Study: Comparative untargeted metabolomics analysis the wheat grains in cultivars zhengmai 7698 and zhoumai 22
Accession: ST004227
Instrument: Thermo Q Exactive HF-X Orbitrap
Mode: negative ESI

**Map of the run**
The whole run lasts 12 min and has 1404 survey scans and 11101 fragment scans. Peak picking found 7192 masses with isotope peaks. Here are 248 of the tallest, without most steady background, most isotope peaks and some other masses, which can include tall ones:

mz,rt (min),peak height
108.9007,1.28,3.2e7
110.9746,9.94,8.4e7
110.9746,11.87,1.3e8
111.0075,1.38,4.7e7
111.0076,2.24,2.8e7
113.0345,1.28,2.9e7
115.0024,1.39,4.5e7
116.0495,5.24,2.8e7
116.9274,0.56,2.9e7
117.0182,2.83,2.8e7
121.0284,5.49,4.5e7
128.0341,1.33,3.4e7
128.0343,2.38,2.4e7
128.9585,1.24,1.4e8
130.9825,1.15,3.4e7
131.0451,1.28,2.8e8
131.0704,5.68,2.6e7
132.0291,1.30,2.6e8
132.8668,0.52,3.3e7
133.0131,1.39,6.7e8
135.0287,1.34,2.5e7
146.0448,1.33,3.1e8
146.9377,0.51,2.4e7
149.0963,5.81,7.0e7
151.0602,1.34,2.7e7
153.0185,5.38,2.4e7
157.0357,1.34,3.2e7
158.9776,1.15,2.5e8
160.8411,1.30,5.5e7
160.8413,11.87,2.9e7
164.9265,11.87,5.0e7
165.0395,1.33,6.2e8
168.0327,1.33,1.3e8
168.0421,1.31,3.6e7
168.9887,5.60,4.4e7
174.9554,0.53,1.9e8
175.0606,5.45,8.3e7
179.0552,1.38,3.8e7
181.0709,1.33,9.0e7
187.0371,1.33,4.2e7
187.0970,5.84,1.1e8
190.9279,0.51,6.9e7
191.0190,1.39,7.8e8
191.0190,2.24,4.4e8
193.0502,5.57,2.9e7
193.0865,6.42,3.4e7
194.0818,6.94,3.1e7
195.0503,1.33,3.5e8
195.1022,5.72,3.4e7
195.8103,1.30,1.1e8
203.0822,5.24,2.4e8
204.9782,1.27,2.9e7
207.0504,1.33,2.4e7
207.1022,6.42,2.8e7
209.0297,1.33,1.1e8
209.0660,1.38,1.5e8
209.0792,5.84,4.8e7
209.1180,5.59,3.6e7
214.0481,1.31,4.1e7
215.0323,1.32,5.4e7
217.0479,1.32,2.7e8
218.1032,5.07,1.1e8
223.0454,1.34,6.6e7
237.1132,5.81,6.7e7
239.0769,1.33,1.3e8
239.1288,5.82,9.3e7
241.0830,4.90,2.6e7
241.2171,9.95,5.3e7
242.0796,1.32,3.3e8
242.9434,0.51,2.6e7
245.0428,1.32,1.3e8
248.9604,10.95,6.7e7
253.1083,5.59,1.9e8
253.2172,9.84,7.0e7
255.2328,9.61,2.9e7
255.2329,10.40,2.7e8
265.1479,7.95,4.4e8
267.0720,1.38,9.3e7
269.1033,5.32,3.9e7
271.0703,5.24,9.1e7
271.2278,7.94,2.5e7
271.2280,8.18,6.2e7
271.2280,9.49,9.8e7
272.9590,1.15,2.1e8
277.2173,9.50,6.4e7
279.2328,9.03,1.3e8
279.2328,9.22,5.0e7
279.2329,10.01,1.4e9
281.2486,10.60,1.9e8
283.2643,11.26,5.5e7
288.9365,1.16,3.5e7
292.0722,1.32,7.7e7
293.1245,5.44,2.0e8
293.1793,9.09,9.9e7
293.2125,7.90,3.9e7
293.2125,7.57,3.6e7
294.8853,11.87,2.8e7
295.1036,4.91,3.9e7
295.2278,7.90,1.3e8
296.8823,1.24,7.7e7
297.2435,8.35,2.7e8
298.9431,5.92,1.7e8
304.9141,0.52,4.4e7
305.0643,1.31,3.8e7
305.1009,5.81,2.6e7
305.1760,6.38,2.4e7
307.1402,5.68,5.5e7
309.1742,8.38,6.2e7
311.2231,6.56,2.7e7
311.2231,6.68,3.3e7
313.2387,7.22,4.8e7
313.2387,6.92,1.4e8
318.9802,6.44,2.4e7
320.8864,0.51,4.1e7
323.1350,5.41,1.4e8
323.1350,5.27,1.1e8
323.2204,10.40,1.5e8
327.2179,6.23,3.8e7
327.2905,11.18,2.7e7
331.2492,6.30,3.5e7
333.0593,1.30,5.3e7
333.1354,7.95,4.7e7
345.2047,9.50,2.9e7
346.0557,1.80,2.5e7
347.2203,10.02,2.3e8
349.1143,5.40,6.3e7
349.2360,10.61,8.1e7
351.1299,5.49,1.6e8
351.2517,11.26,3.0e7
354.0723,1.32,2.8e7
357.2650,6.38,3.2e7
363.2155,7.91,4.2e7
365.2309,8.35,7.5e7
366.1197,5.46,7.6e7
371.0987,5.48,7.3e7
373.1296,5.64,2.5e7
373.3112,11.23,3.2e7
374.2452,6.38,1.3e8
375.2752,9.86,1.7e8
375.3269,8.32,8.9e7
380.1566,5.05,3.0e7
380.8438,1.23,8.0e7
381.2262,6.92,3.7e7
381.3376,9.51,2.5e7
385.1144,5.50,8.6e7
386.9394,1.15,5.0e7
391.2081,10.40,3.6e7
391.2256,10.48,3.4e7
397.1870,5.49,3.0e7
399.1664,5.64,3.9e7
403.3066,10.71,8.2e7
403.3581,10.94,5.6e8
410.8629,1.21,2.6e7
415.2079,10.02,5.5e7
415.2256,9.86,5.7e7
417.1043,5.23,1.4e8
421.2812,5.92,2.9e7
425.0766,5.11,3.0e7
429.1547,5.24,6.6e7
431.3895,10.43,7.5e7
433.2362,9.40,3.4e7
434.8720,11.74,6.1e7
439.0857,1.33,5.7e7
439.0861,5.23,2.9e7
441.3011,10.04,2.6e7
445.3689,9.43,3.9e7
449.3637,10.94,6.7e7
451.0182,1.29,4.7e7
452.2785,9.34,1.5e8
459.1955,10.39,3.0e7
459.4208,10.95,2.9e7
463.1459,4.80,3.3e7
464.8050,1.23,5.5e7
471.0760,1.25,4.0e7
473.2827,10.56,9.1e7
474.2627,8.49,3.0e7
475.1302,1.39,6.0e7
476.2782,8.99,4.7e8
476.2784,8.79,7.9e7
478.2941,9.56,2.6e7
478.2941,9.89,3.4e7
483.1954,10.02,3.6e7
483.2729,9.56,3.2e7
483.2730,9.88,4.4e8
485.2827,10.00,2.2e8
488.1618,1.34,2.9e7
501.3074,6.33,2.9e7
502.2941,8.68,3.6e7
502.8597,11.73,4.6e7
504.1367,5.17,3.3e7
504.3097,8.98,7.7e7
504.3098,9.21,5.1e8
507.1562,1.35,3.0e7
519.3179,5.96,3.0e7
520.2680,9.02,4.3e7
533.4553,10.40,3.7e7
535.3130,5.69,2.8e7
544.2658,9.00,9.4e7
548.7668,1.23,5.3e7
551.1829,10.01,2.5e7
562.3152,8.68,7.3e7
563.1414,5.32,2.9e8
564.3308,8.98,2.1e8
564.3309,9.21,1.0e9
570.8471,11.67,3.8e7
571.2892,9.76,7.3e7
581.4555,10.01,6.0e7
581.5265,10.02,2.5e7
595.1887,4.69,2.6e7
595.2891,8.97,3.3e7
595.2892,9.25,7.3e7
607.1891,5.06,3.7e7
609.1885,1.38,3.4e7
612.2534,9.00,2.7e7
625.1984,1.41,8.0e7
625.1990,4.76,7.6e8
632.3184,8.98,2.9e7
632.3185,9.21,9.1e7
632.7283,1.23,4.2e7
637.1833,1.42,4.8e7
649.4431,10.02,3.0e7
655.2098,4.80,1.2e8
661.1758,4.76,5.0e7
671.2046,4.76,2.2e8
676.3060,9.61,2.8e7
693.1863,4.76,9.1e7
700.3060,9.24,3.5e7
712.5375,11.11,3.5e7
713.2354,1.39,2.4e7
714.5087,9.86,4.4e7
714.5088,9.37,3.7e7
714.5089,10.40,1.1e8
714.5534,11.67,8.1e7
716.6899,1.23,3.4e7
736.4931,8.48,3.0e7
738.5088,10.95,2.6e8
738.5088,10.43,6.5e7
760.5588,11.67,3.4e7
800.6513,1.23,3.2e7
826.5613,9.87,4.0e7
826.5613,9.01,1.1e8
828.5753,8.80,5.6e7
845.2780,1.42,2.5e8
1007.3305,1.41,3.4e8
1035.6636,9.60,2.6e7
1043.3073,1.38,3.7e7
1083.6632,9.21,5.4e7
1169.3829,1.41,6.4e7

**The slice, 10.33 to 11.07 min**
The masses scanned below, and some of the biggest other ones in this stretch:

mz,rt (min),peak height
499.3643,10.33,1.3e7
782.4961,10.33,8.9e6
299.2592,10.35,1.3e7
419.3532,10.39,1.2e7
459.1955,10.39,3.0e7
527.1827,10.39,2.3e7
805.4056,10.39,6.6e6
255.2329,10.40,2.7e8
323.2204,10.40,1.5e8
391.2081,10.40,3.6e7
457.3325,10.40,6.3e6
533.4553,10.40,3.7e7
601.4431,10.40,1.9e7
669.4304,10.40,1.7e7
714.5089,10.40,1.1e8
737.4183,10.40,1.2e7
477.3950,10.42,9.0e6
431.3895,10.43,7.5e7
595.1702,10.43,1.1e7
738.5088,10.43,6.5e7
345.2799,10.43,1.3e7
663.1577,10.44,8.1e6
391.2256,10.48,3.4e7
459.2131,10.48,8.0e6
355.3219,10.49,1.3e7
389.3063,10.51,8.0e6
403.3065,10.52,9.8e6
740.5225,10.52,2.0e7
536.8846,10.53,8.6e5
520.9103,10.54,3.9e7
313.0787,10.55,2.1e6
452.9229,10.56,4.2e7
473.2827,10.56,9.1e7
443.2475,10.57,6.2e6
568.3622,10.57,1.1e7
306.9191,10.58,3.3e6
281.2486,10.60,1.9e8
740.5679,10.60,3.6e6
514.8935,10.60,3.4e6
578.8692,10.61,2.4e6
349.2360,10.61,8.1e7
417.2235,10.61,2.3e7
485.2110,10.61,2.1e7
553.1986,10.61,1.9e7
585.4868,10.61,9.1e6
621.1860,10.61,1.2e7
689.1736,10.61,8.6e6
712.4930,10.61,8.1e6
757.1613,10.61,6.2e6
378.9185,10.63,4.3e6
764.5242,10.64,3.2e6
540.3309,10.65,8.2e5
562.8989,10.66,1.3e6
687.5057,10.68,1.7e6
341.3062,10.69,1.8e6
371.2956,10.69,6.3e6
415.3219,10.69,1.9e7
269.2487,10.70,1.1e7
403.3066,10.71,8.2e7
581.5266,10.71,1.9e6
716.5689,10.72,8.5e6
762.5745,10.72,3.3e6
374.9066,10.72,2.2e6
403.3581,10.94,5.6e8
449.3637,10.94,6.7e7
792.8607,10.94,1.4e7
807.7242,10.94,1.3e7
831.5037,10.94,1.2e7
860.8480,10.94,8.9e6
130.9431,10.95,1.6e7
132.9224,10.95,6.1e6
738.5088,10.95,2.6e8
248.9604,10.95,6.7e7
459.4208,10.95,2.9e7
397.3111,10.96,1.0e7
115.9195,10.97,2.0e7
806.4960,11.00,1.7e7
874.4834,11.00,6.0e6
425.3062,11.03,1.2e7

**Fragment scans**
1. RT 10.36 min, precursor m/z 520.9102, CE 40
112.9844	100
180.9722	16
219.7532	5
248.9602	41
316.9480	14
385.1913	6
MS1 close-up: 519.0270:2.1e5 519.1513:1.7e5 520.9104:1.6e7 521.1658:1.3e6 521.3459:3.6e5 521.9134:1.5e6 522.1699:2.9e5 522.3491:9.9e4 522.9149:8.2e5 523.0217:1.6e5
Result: Reads as inorganic or metal-containing ion. (p = 0.80)

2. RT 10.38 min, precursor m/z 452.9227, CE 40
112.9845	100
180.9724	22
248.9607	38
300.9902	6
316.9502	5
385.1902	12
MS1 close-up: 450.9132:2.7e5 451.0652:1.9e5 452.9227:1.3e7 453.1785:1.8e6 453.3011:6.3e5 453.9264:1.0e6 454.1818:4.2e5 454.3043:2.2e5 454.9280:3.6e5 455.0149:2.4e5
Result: Reads as inorganic or metal-containing ion. (p = 0.80)

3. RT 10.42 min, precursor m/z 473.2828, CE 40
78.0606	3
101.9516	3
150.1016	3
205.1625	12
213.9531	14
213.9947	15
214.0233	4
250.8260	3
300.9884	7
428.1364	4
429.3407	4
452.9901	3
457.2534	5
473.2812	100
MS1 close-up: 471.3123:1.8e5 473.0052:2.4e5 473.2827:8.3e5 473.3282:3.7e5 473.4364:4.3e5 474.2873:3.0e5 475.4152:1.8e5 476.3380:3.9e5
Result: Best ion formula, uncertain: C28H42O4P-. A better scan would help confirm this. The spectrum may be mixed.

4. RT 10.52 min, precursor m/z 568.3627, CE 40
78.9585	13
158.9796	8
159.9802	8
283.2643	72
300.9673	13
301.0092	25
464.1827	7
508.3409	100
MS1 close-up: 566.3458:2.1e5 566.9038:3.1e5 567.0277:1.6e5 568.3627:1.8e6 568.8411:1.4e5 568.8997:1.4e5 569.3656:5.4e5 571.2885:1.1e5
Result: LPC 18:0, C26H54NO7P, [M+HCOO]-; lysophosphatidylcholine by its class-specific fragments.
Peak assignments: m/z 78.9585 O3P-; m/z 159.9802 C4H3NO4P-

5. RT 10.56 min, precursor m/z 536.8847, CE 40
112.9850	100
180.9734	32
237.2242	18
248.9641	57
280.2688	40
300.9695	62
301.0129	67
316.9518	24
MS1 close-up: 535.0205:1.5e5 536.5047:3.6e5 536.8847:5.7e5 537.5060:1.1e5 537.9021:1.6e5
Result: Reads as inorganic or metal-containing ion. (p = 0.80)

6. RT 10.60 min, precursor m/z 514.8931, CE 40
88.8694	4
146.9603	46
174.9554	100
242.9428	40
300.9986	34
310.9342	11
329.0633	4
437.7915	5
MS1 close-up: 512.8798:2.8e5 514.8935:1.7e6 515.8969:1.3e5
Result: Reads as inorganic or metal-containing ion. (p = 0.80)

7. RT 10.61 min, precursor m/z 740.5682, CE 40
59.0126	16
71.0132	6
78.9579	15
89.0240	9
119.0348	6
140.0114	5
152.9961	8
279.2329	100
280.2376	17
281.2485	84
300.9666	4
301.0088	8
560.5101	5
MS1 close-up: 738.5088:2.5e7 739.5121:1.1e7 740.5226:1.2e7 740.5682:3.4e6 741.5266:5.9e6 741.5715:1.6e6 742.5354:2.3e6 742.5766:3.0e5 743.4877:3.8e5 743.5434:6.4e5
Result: No confident formula. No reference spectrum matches. The spectrum may be mixed.

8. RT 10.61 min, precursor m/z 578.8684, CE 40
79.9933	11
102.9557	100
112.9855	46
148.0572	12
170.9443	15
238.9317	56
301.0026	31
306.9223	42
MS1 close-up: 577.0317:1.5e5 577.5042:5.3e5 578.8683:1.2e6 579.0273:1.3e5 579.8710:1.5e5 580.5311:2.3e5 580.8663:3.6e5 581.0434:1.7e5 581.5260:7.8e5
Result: Reads as inorganic or metal-containing ion. (p = 0.80)

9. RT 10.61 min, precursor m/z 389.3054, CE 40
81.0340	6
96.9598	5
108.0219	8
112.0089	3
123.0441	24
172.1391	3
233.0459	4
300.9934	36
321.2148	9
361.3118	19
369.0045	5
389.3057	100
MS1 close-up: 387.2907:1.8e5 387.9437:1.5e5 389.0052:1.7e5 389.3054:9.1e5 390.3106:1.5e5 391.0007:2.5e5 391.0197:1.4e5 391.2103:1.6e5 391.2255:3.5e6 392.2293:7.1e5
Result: No confident formula. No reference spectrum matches.

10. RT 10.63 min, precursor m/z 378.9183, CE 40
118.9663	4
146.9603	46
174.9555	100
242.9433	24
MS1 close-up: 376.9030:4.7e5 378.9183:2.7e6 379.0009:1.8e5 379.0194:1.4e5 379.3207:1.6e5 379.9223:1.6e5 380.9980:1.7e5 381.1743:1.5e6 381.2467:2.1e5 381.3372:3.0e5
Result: Reads as inorganic or metal-containing ion. (p = 0.80)

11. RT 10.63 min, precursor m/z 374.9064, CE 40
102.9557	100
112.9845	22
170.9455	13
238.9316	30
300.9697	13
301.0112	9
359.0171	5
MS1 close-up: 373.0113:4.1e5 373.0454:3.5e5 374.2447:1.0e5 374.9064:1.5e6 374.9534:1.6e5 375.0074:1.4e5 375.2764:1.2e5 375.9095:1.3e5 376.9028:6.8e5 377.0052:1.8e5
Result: Probably not a sample metabolite as such: salt cluster ion, C5H5O10ClNa5-. A better scan would help confirm this. (p = 0.95)

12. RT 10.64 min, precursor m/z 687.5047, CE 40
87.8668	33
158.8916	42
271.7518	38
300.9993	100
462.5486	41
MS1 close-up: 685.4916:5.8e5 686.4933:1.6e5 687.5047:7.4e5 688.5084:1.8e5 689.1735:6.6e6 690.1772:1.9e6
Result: Reads as inorganic or metal-containing ion. (p = 0.65)

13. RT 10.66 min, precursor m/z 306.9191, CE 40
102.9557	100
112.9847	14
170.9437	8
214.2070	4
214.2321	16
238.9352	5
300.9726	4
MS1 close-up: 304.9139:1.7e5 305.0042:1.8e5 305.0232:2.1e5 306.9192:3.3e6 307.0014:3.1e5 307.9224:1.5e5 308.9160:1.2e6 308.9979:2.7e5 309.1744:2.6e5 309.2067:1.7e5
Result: Reads as inorganic or metal-containing ion. (p = 0.80)

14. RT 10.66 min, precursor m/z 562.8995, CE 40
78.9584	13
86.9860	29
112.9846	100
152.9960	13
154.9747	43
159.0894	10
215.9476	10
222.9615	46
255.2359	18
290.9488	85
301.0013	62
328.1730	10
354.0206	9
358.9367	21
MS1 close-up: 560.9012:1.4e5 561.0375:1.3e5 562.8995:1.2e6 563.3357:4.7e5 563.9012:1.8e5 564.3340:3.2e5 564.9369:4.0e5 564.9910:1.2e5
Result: Reads as inorganic or metal-containing ion. (p = 0.80)

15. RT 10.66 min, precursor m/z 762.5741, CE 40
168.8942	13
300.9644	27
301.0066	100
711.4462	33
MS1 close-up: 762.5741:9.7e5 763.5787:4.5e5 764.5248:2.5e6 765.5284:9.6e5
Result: Best ion formula, uncertain: C41H80NO11-. This ion alone may not settle the call.

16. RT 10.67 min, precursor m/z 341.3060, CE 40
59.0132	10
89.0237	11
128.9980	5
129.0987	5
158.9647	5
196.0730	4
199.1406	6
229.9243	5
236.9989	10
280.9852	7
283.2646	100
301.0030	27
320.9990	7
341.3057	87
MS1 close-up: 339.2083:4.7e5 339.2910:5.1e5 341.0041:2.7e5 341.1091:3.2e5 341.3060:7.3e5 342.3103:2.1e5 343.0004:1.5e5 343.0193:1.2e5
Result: No confident formula. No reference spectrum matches.

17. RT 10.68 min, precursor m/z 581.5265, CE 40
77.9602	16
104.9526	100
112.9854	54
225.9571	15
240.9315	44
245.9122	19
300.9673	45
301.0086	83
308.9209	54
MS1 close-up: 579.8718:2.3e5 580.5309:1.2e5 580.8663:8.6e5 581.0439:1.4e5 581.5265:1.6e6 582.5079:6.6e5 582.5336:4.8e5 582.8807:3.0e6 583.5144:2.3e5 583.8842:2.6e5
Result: Reads as inorganic or metal-containing ion. (p = 0.80)

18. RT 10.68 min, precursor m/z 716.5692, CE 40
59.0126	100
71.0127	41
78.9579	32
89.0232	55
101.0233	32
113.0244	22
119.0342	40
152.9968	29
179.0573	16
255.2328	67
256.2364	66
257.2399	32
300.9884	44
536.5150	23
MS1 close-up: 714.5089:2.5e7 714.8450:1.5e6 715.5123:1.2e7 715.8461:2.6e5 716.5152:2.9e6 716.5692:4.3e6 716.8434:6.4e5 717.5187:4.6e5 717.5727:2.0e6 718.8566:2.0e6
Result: Likely formula C40H79NO9 ([M-H]-, ion C40H78NO9-). (p = 0.71).
Peak assignments: m/z 59.0126 C2H3O2-; m/z 71.0127 C3H3O2-; m/z 89.0232 C3H5O3-; m/z 101.0233 C4H5O3-; m/z 113.0244 C5H5O3-; m/z 119.0342 C4H7O4-; m/z 179.0573 C9H9NO3-•; m/z 536.5150 C38H66N-

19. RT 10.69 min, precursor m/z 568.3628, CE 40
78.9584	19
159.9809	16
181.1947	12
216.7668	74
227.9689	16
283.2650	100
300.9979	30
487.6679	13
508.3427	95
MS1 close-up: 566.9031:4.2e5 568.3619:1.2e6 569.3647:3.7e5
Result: Composition C27H55NO9P-; not identified further.

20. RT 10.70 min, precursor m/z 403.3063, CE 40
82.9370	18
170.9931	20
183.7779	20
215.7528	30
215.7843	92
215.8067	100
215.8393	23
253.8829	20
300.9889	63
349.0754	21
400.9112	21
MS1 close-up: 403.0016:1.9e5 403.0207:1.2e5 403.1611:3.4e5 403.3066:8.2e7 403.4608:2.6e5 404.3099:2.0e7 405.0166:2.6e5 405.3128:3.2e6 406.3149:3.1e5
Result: Best ion formula, uncertain: C22H43O6-. Some main peaks are unassigned, so the spectrum may be mixed.

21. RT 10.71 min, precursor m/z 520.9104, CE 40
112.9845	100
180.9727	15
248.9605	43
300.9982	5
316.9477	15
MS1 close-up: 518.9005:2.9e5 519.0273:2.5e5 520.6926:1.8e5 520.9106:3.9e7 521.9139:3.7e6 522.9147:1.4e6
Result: Reads as inorganic or metal-containing ion. (p = 0.80)

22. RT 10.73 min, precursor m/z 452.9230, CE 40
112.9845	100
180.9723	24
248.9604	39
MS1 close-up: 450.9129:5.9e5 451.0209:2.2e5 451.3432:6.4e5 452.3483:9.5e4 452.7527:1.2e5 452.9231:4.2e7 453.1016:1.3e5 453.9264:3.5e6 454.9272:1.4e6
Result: Reads as inorganic or metal-containing ion. (p = 0.80)

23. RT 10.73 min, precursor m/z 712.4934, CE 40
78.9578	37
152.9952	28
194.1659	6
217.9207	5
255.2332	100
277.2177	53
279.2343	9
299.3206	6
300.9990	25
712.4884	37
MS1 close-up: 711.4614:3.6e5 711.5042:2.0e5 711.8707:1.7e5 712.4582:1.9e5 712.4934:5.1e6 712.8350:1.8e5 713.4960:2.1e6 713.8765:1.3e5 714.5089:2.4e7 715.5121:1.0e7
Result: Likely formula C39H72NO8P ([M-H]-, ion C39H71NO8P-).

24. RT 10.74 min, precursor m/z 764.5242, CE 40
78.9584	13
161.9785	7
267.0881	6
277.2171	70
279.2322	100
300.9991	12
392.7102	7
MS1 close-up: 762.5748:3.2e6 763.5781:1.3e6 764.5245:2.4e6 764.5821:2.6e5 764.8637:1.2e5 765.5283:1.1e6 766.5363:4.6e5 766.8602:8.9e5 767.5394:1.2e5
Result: Likely formula C43H76NO8P ([M-H]-, ion C43H75NO8P-). (p = 0.93).
Peak assignments: m/z 78.9584 O3P-

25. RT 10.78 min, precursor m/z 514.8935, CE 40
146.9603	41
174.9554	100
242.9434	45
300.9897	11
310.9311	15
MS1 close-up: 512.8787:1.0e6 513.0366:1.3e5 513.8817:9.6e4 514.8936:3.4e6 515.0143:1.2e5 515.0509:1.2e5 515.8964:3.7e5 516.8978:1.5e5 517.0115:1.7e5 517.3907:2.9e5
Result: Reads as inorganic or metal-containing ion. A better scan would help confirm this. (p = 0.78)

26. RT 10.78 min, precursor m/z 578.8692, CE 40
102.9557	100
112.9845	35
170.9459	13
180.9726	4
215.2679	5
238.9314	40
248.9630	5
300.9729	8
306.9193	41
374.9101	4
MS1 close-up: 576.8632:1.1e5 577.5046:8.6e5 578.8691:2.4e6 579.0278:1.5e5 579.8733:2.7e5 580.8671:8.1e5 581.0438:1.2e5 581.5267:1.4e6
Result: Reads as inorganic or metal-containing ion. (p = 0.80)

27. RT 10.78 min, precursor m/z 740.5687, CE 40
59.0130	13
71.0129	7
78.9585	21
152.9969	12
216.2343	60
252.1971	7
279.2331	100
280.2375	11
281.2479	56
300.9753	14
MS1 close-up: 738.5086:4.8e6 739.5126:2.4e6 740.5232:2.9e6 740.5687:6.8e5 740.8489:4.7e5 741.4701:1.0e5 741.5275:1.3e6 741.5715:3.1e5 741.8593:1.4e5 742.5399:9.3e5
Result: No confident formula. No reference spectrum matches. The spectrum may be mixed.

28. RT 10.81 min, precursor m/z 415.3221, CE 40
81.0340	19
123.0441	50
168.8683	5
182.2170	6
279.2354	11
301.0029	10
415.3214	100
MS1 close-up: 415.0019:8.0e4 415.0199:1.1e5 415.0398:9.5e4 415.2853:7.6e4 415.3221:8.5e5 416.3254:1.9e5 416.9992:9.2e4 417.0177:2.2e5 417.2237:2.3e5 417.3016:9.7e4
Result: Formula candidates: C27H43O3- 0.62. The first would be C27H44O3 as [M-H]-. Assuming C27H43O3-: peaks explained: 123.0441 C7H7O2-, 81.0340 C5H5O-. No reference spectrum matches.

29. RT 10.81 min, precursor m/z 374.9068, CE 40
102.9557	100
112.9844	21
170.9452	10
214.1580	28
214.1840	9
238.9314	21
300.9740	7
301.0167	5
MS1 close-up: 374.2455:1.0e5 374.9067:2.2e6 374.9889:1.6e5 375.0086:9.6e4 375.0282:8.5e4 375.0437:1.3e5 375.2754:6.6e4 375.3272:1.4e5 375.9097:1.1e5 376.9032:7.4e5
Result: Probably not a sample metabolite as such: salt cluster ion, C5H5O10ClNa5-. (p = 0.97)

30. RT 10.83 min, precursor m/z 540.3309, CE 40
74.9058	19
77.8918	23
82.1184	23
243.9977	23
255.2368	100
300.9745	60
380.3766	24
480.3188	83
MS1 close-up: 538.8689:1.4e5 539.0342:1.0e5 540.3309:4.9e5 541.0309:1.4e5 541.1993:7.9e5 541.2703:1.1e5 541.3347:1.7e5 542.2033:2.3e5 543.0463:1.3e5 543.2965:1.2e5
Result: Composition C25H51NO9P-; not identified further. Some main peaks are unassigned, so the spectrum may be mixed.

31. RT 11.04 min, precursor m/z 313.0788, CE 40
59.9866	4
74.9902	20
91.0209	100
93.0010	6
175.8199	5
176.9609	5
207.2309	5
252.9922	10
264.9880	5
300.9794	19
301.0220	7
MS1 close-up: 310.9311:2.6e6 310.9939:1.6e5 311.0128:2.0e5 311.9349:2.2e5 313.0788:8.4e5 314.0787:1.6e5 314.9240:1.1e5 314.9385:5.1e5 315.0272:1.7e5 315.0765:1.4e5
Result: Formula candidates: C11H21O6S2- 0.31. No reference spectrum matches.

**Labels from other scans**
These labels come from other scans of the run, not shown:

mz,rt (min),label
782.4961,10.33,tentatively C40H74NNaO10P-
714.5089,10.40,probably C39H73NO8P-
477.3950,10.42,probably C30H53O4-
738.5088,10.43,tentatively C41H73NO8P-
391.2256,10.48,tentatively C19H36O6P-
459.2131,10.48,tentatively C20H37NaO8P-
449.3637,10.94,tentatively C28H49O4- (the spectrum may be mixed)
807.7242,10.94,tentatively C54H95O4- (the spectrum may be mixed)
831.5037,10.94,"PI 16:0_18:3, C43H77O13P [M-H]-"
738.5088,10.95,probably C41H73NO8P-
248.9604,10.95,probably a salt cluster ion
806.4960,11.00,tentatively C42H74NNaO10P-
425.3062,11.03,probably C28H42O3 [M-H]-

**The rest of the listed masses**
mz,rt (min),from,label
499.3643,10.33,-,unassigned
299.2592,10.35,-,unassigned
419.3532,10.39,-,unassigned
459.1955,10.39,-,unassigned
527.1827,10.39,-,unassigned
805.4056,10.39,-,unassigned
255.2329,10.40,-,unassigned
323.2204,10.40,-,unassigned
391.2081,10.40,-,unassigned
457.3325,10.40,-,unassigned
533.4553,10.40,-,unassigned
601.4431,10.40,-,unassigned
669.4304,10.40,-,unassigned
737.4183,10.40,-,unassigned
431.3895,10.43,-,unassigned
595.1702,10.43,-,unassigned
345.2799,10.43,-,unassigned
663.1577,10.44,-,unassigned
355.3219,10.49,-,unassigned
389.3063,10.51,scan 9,unassigned
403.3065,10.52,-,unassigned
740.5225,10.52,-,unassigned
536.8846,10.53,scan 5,probably an inorganic or metal-containing ion
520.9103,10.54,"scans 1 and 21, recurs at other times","probably an inorganic or metal-containing ion (perhaps background, or a peak's tail)"
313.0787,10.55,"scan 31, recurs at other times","unassigned (perhaps background, or a peak's tail)"
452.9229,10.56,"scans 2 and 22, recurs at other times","probably an inorganic or metal-containing ion (perhaps background, or a peak's tail)"
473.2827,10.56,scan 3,tentatively C28H42O4P- (the spectrum may be mixed)
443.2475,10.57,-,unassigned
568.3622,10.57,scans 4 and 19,"LPC 18:0, C26H54NO7P [M+HCOO]-"
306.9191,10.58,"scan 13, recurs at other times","probably an inorganic or metal-containing ion (perhaps background, or a peak's tail)"
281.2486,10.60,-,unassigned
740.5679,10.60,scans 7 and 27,unassigned
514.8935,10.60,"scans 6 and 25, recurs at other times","probably an inorganic or metal-containing ion (perhaps background, or a peak's tail)"
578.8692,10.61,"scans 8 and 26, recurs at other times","probably an inorganic or metal-containing ion (perhaps background, or a peak's tail)"
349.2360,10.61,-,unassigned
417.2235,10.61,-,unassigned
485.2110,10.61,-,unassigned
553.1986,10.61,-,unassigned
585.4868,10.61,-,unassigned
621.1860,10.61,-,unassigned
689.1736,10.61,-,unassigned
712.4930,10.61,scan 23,probably C39H72NO8P [M-H]-
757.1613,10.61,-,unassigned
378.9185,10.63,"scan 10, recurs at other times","probably an inorganic or metal-containing ion (perhaps background, or a peak's tail)"
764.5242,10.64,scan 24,probably C43H76NO8P [M-H]-
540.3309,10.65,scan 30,probably C25H51NO9P- (the spectrum may be mixed)
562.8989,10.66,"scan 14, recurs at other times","probably an inorganic or metal-containing ion (perhaps background, or a peak's tail)"
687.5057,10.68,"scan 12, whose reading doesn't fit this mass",unassigned
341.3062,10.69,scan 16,unassigned
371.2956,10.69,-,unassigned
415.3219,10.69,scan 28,unassigned
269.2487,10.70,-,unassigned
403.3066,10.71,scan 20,tentatively C22H43O6- (the spectrum may be mixed)
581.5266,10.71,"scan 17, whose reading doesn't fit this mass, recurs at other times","unassigned (perhaps background, or a peak's tail)"
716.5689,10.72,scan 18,probably C40H79NO9 [M-H]-
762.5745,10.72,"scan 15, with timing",probably [M+HCOO]- of the molecule that gives 716.5689 (C40H79NO9)
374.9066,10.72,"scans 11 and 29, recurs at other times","probably a salt cluster ion (perhaps background, or a peak's tail)"
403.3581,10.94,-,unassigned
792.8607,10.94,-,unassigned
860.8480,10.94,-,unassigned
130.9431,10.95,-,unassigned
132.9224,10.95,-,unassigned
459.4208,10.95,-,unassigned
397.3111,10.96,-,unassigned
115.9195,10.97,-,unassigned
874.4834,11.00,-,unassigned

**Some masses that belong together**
- At 10.72 min, 2 masses probably come from one molecule, C40H79NO9: 716.5689 [M-H]- and 762.5745 [M+HCOO]-.